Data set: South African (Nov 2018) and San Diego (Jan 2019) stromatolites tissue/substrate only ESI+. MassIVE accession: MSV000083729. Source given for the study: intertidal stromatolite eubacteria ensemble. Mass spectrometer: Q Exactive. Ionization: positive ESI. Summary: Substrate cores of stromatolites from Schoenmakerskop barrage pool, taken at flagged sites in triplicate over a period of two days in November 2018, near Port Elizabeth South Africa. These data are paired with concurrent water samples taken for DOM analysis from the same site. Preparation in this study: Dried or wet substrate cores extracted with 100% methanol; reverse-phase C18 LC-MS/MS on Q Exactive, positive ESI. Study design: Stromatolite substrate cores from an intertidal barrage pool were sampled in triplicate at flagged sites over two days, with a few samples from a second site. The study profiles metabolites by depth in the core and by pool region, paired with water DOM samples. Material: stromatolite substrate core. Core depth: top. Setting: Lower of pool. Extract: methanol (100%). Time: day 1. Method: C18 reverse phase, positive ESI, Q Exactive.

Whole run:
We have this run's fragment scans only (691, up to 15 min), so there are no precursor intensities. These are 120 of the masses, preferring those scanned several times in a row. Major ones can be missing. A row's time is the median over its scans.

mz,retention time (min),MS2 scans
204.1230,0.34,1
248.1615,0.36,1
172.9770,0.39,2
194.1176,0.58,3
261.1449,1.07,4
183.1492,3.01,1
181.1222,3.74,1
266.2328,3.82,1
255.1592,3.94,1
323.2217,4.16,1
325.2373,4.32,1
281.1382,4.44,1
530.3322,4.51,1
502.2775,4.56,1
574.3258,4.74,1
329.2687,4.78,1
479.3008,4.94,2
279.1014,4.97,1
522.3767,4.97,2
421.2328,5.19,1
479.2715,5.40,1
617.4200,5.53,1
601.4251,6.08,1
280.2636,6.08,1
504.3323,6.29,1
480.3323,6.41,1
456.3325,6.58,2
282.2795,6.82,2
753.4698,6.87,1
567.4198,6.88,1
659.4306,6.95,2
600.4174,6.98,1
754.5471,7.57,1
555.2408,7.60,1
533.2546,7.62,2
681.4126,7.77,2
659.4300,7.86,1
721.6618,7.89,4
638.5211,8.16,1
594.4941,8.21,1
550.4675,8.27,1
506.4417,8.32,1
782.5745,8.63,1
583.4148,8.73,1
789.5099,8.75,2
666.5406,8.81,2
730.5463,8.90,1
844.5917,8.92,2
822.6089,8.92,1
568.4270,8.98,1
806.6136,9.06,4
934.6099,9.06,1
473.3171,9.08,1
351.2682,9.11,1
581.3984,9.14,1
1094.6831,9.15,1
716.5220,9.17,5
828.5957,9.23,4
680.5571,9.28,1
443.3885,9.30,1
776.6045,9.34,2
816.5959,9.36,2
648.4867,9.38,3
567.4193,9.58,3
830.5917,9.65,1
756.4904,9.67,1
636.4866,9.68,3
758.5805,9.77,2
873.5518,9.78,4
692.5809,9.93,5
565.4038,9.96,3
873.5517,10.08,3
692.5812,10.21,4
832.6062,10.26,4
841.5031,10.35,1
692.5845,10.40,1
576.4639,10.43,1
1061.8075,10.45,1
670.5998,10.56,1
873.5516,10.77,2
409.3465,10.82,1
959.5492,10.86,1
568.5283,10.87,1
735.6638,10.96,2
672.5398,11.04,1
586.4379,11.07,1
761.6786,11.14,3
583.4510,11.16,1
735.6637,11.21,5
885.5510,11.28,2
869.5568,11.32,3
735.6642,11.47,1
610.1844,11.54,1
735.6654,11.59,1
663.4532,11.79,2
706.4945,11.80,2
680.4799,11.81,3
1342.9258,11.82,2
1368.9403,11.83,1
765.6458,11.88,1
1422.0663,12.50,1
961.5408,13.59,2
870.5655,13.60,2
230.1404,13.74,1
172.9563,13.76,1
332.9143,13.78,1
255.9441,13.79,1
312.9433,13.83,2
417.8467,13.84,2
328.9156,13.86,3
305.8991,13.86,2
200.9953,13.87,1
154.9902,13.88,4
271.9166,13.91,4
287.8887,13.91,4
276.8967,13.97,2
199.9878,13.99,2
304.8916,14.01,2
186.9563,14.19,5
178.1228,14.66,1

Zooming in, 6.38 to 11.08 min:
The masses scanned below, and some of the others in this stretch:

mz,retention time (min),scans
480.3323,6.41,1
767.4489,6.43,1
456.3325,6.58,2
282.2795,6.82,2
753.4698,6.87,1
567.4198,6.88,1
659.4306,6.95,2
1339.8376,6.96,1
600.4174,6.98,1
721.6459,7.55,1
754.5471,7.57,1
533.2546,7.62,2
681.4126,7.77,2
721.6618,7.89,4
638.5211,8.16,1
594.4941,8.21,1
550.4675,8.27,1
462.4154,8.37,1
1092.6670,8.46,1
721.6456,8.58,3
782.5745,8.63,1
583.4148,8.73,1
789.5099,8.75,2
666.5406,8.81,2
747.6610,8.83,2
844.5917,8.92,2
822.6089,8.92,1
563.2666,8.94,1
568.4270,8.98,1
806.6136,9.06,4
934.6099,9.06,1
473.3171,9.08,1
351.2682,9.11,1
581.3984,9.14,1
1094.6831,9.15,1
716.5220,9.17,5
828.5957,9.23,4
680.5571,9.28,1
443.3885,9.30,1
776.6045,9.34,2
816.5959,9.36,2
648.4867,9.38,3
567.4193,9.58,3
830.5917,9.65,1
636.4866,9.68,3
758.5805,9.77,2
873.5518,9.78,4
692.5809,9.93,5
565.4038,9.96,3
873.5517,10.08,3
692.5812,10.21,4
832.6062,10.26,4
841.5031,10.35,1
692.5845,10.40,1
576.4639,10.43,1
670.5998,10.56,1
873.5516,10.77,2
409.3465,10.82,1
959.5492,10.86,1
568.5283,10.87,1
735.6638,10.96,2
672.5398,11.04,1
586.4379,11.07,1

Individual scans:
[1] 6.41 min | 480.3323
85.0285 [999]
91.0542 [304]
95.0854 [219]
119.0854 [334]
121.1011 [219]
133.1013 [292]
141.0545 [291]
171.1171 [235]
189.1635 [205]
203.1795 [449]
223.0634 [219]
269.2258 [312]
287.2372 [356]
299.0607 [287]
Likely formula C27H42O6 ([M+NH4]+, ion C27H46NO6+). Estimated probability 0.87.
Possible structures for C27H42O6 [M+NH4]+ (probability):
C=C(COCC(O)COC(=O)CCCC=CCC=CCC=CCC=CCCCCC)C(=O)O 21%
not listed 79%
Assigned peaks:
85.0285 = C4H5O2+
91.0542 = C7H7+
95.0854 = C7H11+
119.0854 = C9H11+
121.1011 = C9H13+
133.1013 = C10H13+
141.0545 = C7H9O3+
171.1171 = C13H15+
189.1635 = C14H21+
203.1795 = C15H23+
269.2258 = C20H29+
287.2372 = C20H31O+

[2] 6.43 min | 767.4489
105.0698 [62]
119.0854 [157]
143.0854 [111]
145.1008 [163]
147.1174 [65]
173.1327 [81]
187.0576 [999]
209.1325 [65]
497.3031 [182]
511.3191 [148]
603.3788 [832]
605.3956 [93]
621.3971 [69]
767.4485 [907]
Likely formula C46H64O8 ([M+Na]+, ion C46H64NaO8+). Estimated probability 0.86.
Assigned peaks:
105.0698 = C8H9+
119.0854 = C9H11+
143.0854 = C11H11+
145.1008 = C11H13+
147.1174 = C11H15+
173.1327 = C13H17+
187.0576 = C6H12NaO5+
209.1325 = C16H17+
603.3788 = C40H52NaO3+
605.3956 = C40H54NaO3+
767.4485 = C46H64NaO8+ precursor

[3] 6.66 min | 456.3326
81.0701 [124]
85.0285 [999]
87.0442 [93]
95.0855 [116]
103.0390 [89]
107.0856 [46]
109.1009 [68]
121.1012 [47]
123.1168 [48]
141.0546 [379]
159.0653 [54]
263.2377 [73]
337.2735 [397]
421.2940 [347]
Ion formula probably C25H46NO6+.
Assigned peaks:
81.0701 = C6H9+
85.0285 = C4H5O2+
87.0442 = C4H7O2+
95.0855 = C7H11+
103.0390 = C4H7O3+
107.0856 = C8H11+
109.1009 = C8H13+
121.1012 = C9H13+
123.1168 = C9H15+
141.0546 = C7H9O3+
159.0653 = C7H11O4+
263.2377 = C18H31O+
337.2735 = C21H37O3+
421.2940 = C25H41O5+ (H2O + NH3 lost)

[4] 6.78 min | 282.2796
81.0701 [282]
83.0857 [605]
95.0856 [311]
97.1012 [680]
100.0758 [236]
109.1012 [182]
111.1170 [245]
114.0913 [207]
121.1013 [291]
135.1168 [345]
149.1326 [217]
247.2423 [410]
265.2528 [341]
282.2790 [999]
Tentatively the lipid FA 18:1 amide (C18H35NO, [M+H]+). Estimated probability 0.52.
Assigned peaks:
81.0701 = C6H9+
83.0857 = C6H11+
95.0856 = C7H11+
97.1012 = C7H13+
100.0758 = C5H10NO+
109.1012 = C8H13+
111.1170 = C8H15+
114.0913 = C6H12NO+
121.1013 = C9H13+
135.1168 = C10H15+
149.1326 = C11H17+
247.2423 = C18H31+ (H2O + NH3 lost)
265.2528 = C18H33O+ (NH3 lost)
282.2790 = C18H36NO+ precursor

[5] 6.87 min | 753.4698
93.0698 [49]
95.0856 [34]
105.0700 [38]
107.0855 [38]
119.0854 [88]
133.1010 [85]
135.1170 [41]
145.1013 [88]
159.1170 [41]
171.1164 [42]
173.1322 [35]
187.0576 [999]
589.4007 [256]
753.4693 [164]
Likely formula C46H66O7 ([M+Na]+, ion C46H66NaO7+). Estimated probability 0.72. Class: Prenol lipids.
Possible structures for C46H66O7 [M+Na]+ (probability):
Myxoxanthophyll, CC(C=CC=C(C)C=CC=C(C)C=CC(OC1OC(C)C(O)C(O)C1O)C(C)(C)O)=CC=CC=C(C)C=CC=C(C)C=CC1=C(C)CC(O)CC1(C)C 16%
not listed 84%
Assigned peaks:
93.0698 = C7H9+
119.0854 = C9H11+
133.1010 = C10H13+
135.1170 = C10H15+
145.1013 = C11H13+
159.1170 = C12H15+
171.1164 = C13H15+
187.0576 = C6H12NaO5+
589.4007 = C40H54NaO2+
753.4693 = C46H66NaO7+ precursor

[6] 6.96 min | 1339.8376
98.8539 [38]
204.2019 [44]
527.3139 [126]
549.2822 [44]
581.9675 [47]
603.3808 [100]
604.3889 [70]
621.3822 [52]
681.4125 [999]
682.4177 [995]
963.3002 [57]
Ion formula C84H116NaO12+; adduct and structure open. Some main peaks are unassigned, so the spectrum may be mixed.

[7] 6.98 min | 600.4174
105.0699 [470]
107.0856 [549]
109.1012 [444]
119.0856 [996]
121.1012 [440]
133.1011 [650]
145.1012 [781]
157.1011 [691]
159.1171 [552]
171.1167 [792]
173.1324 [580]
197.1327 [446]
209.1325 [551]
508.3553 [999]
Fragments with one fitting formula: 173.1324 C13H17+, 171.1167 C13H15+, 159.1171 C12H15+, 157.1011 C12H13+, 145.1012 C11H13+, 133.1011 C10H13+, 121.1012 C9H13+, 119.0856 C9H11+, 109.1012 C8H13+, 107.0856 C8H11+, 105.0699 C8H9+. Candidate ion formulas, none certain: C36H59NO4P+, score 0.25. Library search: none.

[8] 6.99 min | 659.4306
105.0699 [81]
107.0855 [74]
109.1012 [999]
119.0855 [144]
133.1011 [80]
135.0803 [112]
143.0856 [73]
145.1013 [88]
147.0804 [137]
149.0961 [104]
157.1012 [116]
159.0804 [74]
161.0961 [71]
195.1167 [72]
Level 2: Fucoxanthin | C42H58O6 | [M+H]+ | CC(=O)OC1CC(C)(C)C(=C=CC(C)=CC=CC(C)=CC=CC=C(C)C=CC=C(C)C(=O)CC23OC2(C)CC(O)CC3(C)C)C(C)(O)C1.
Assigned peaks:
105.0699 = C8H9+
107.0855 = C8H11+
109.1012 = C8H13+
119.0855 = C9H11+
133.1011 = C10H13+
135.0803 = C9H11O+
143.0856 = C11H11+
145.1013 = C11H13+
147.0804 = C10H11O+
149.0961 = C10H13O+
157.1012 = C12H13+
159.0804 = C11H11O+
161.0961 = C11H13O+
195.1167 = C15H15+

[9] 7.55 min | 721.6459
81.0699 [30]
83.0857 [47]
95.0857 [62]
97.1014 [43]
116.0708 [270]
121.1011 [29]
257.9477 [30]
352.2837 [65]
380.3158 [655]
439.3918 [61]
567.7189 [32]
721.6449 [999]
Candidate ion formulas, none certain: C44H85N2O5+, score 0.76. Under C44H85N2O5+: peaks explained: 380.3158 C23H42NO3+, 352.2837 C21H38NO3+, 121.1011 C9H13+, 116.0708 C5H10NO2+, 97.1014 C7H13+, 95.0857 C7H11+, 83.0857 C6H11+, 81.0699 C6H9+. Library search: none.

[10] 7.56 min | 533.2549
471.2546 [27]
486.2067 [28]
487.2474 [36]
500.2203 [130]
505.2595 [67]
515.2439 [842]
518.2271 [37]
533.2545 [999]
Likely formula C33H32N4O3 ([M+H]+, ion C33H33N4O3+). Estimated probability 0.81.
Assigned peaks:
487.2474 = C32H31N4O+ (CH2O2 lost)
500.2203 = C32H28N4O2+•
505.2595 = C32H33N4O2+ (CO lost)
515.2439 = C33H31N4O2+ (H2O lost)
533.2545 = C33H33N4O3+ precursor

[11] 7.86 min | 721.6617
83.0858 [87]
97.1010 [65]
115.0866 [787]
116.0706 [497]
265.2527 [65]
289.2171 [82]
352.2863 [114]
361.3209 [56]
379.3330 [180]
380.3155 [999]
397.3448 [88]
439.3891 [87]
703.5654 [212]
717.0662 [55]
Fragments with one fitting formula: 116.0706 C5H10NO2+, 115.0866 C5H11N2O+, 97.1010 C7H13+, 83.0858 C6H11+. Formula: undetermined. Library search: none.

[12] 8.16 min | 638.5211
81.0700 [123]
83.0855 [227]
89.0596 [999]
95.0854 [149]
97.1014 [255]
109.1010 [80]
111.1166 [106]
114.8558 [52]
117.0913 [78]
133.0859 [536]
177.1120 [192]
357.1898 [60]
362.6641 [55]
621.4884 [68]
Tentatively CCCCCCCCC=CCCCCCCCCOCCOCCOCCOCCOCCOCCOCCOCCO or a related isomer (C34H68O9, [M+NH4]+). Estimated probability 0.51.
Assigned peaks:
81.0700 = C6H9+
83.0855 = C6H11+
95.0854 = C7H11+
97.1014 = C7H13+
109.1010 = C8H13+
111.1166 = C8H15+
117.0913 = C6H13O2+

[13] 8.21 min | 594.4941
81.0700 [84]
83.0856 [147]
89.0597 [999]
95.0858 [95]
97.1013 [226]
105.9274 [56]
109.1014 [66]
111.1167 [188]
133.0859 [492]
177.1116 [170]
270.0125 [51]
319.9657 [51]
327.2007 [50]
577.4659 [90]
Tentatively CCCCCCCCC=CCCCCCCCCOCCOCCOCCOCCOCCOCCOCCO or a related isomer (C32H64O8, [M+NH4]+). Estimated probability 0.56. Class: Organooxygen compounds.
Assigned peaks:
81.0700 = C6H9+
83.0856 = C6H11+
95.0858 = C7H11+
97.1013 = C7H13+
109.1014 = C8H13+
111.1167 = C8H15+
327.2007 = C14H31O8+
577.4659 = C32H65O8+ (NH3 lost)

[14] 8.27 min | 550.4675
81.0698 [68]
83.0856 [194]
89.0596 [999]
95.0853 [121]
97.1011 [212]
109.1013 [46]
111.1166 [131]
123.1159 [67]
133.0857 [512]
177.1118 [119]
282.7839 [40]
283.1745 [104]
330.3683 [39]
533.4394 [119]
Tentatively CCCCCCCCC=CCCCCCCCCOCCOCCOCCOCCOCCOCCO or a related isomer (C30H60O7, [M+NH4]+). Estimated probability 0.57.
Assigned peaks:
81.0698 = C6H9+
83.0856 = C6H11+
95.0853 = C7H11+
97.1011 = C7H13+
109.1013 = C8H13+
111.1166 = C8H15+
123.1159 = C9H15+
283.1745 = C12H27O7+
533.4394 = C30H61O7+ (NH3 lost)

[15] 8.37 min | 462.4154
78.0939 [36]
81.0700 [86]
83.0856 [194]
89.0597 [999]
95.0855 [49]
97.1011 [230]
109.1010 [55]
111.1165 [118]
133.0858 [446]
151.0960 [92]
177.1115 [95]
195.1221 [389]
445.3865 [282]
Tentatively 2-[2-[2-(2-octadec-9-enoxyethoxy)ethoxy]ethoxy]ethanol, CCCCCCCCC=CCCCCCCCCOCCOCCOCCOCCO or a related isomer (C26H52O5, [M+NH4]+). Estimated probability 0.63.
Assigned peaks:
81.0700 = C6H9+
83.0856 = C6H11+
95.0855 = C7H11+
97.1011 = C7H13+
109.1010 = C8H13+
111.1165 = C8H15+
151.0960 = C6H15O4+
195.1221 = C8H19O5+

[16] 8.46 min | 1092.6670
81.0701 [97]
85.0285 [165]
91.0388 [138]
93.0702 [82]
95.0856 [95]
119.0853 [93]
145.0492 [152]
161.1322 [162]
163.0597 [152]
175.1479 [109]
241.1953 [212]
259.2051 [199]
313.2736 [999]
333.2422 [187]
Fragments with one fitting formula: 161.1322 C12H17+, 119.0853 C9H11+, 95.0856 C7H11+, 93.0702 C7H9+, 91.0388 C3H7O3+, 85.0285 C4H5O2+, 81.0701 C6H9+. Formula: undetermined. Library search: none.

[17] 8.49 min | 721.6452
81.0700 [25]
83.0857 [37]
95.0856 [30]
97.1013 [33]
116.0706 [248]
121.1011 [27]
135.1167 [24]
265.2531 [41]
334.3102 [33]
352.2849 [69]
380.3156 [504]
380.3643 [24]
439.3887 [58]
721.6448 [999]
Candidate ion formulas, none certain: C44H85N2O5+, score 0.57. Under C44H85N2O5+: assigned ions: 439.3887 C26H51N2O3+, 380.3156 C23H42NO3+, 352.2849 C21H38NO3+, 334.3102 C22H40NO+, 265.2531 C18H33O+, 135.1167 C10H15+, 121.1011 C9H13+, 116.0706 C5H10NO2+, 97.1013 C7H13+, 95.0856 C7H11+, 83.0857 C6H11+, 81.0700 C6H9+. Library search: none.

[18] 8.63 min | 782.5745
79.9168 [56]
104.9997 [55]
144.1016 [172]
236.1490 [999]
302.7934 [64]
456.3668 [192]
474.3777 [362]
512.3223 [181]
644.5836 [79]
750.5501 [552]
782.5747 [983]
Precursor loses CH4O to 750.5501. Fragments with one fitting formula: 144.1016 C7H14NO2+. Formula: undetermined. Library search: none.

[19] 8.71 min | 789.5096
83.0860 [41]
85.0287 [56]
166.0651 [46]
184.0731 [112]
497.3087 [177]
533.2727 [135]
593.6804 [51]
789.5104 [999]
Fragments with one fitting formula: 85.0287 C4H5O2+, 83.0860 C6H11+. Formula: undetermined. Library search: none.

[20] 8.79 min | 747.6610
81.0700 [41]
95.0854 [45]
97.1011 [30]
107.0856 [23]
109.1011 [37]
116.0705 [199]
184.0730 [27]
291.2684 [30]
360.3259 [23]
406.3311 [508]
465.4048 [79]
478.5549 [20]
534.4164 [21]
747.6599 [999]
Fragments with one fitting formula: 116.0705 C5H10NO2+, 109.1011 C8H13+, 97.1011 C7H13+, 95.0854 C7H11+, 81.0700 C6H9+. Candidate ion formulas, none certain: C46H87N2O5+, score 0.43. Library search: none.

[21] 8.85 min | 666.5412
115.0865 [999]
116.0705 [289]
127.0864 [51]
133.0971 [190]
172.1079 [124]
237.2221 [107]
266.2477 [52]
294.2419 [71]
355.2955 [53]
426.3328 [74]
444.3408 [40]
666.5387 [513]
Ion formula probably C38H72N3O6+. Estimated probability 0.61.
Assigned peaks:
115.0865 = C5H11N2O+
116.0705 = C5H10NO2+
127.0864 = C6H11N2O+
133.0971 = C5H13N2O2+
172.1079 = C7H14N3O2+
237.2221 = C16H29O+
266.2477 = C17H32NO+
294.2419 = C18H32NO2+
355.2955 = C20H39N2O3+
426.3328 = C23H44N3O4+
666.5387 = C38H72N3O6+ precursor

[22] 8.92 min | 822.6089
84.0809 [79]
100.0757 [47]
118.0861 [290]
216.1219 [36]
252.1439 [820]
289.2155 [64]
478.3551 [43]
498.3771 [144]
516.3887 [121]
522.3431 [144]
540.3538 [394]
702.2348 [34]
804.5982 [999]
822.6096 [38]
Precursor loses H2O to 804.5982. Fragments with one fitting formula: 118.0861 C5H12NO2+, 84.0809 C5H10N+. Formula: undetermined. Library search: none.

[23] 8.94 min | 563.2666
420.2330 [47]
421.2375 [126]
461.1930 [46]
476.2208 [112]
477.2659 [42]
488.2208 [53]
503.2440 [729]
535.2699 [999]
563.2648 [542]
Ion formula probably C34H35N4O4+. Estimated probability 0.82.
Possible structures for C34H34N4O4 [M+H]+ (probability):
C=CC1=C(C)c2cc3[nH]c(cc4nc(cc5[nH]c(cc1n2)c(C)c5CCC(=O)O)C(CCOC=O)=C4C)c(C)c3C=C 20%
not listed 80%
Assigned peaks:
420.2330 = C30H30NO+
476.2208 = C32H30NO3+ (C2H5N3O lost)
488.2208 = C33H30NO3+ (CH5N3O lost)
503.2440 = C32H31N4O2+ (C2H4O2 lost)
535.2699 = C33H35N4O3+ (CO lost)
563.2648 = C34H35N4O4+ precursor

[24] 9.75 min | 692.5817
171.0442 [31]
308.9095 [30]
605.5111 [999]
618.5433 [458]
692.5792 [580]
Reads as inorganic or metal-containing ion. Estimated probability 0.65.

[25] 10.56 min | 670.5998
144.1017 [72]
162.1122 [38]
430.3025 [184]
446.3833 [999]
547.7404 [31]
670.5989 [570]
Ion formula probably C40H80NO6+. Estimated probability 0.89.
Assigned peaks:
144.1017 = C7H14NO2+
446.3833 = C25H52NO5+
670.5989 = C40H80NO6+ precursor

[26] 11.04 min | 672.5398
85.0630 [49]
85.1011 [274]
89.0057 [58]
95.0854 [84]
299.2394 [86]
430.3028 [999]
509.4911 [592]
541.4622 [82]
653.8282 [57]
Fragments with one fitting formula: 95.0854 C7H11+, 85.1011 C6H13+. Formula: undetermined. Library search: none.

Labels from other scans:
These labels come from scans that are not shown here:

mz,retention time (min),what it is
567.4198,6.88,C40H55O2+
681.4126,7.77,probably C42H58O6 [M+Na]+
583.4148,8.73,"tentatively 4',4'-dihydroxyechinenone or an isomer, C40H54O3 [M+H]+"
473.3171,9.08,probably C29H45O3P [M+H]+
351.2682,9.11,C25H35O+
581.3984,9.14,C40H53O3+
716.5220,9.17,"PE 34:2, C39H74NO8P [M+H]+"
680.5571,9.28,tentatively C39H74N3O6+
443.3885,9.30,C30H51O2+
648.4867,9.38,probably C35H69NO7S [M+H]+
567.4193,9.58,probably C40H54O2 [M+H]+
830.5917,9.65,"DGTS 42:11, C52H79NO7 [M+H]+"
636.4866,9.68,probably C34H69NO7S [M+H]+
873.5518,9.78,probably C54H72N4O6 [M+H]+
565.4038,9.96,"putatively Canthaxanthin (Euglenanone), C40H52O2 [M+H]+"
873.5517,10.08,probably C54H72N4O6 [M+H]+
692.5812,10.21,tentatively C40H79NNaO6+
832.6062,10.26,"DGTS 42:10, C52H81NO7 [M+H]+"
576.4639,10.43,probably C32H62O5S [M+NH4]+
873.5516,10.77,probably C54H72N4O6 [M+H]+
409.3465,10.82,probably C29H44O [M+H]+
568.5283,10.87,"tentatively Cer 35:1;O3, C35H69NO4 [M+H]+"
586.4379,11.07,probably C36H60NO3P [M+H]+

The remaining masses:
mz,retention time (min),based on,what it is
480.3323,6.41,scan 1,probably C27H42O6 [M+NH4]+
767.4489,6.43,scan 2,probably C46H64O8 [M+Na]+
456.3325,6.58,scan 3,tentatively C25H46NO6+
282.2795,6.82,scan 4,"tentatively FA 18:1 amide, C18H35NO [M+H]+, usually a lab contaminant"
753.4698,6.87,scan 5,probably C46H66O7 [M+Na]+
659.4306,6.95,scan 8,"putatively Fucoxanthin, C42H58O6 [M+H]+"
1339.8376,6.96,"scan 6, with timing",probably [2M+Na]+ of the molecule that gives 659.4306 (putatively Fucoxanthin)
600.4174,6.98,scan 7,unassigned
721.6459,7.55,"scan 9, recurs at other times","unassigned (perhaps background, or a peak's tail)"
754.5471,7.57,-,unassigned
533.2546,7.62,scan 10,probably C33H32N4O3 [M+H]+
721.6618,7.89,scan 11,unassigned
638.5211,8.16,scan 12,"tentatively CCCCCCCCC=CCCCCCCCCOCCOCCOCCOCCOCCOCCOCCOCCO or an isomer, C34H68O9 [M+NH4]+, usually a lab contaminant"
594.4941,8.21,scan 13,"tentatively CCCCCCCCC=CCCCCCCCCOCCOCCOCCOCCOCCOCCOCCO or an isomer, C32H64O8 [M+NH4]+, usually a lab contaminant"
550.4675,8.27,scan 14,"tentatively CCCCCCCCC=CCCCCCCCCOCCOCCOCCOCCOCCOCCO or an isomer, C30H60O7 [M+NH4]+, usually a lab contaminant"
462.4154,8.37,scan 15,"tentatively 2-[2-[2-(2-octadec-9-enoxyethoxy)ethoxy]ethoxy]ethanol or an isomer, C26H52O5 [M+NH4]+, usually a lab contaminant"
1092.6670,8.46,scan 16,unassigned
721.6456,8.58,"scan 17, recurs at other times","unassigned (perhaps background, or a peak's tail)"
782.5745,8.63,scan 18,unassigned
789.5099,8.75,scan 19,unassigned
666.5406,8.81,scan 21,tentatively C38H72N3O6+
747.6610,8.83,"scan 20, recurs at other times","unassigned (perhaps background, or a peak's tail)"
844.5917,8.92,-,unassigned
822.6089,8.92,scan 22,unassigned
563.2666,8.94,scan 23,tentatively C34H35N4O4+
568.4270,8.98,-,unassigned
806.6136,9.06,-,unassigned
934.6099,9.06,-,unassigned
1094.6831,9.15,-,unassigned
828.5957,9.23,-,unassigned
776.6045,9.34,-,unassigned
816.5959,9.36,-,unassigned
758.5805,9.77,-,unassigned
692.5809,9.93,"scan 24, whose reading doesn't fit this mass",unassigned
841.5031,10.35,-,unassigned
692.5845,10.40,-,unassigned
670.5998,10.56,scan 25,tentatively C40H80NO6+
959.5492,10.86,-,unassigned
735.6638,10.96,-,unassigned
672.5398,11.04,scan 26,unassigned

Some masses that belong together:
- At 6.95 min, 2 masses probably come from one molecule, putatively Fucoxanthin (C42H58O6): 659.4306 [M+H]+ and 1339.8376 [2M+Na]+.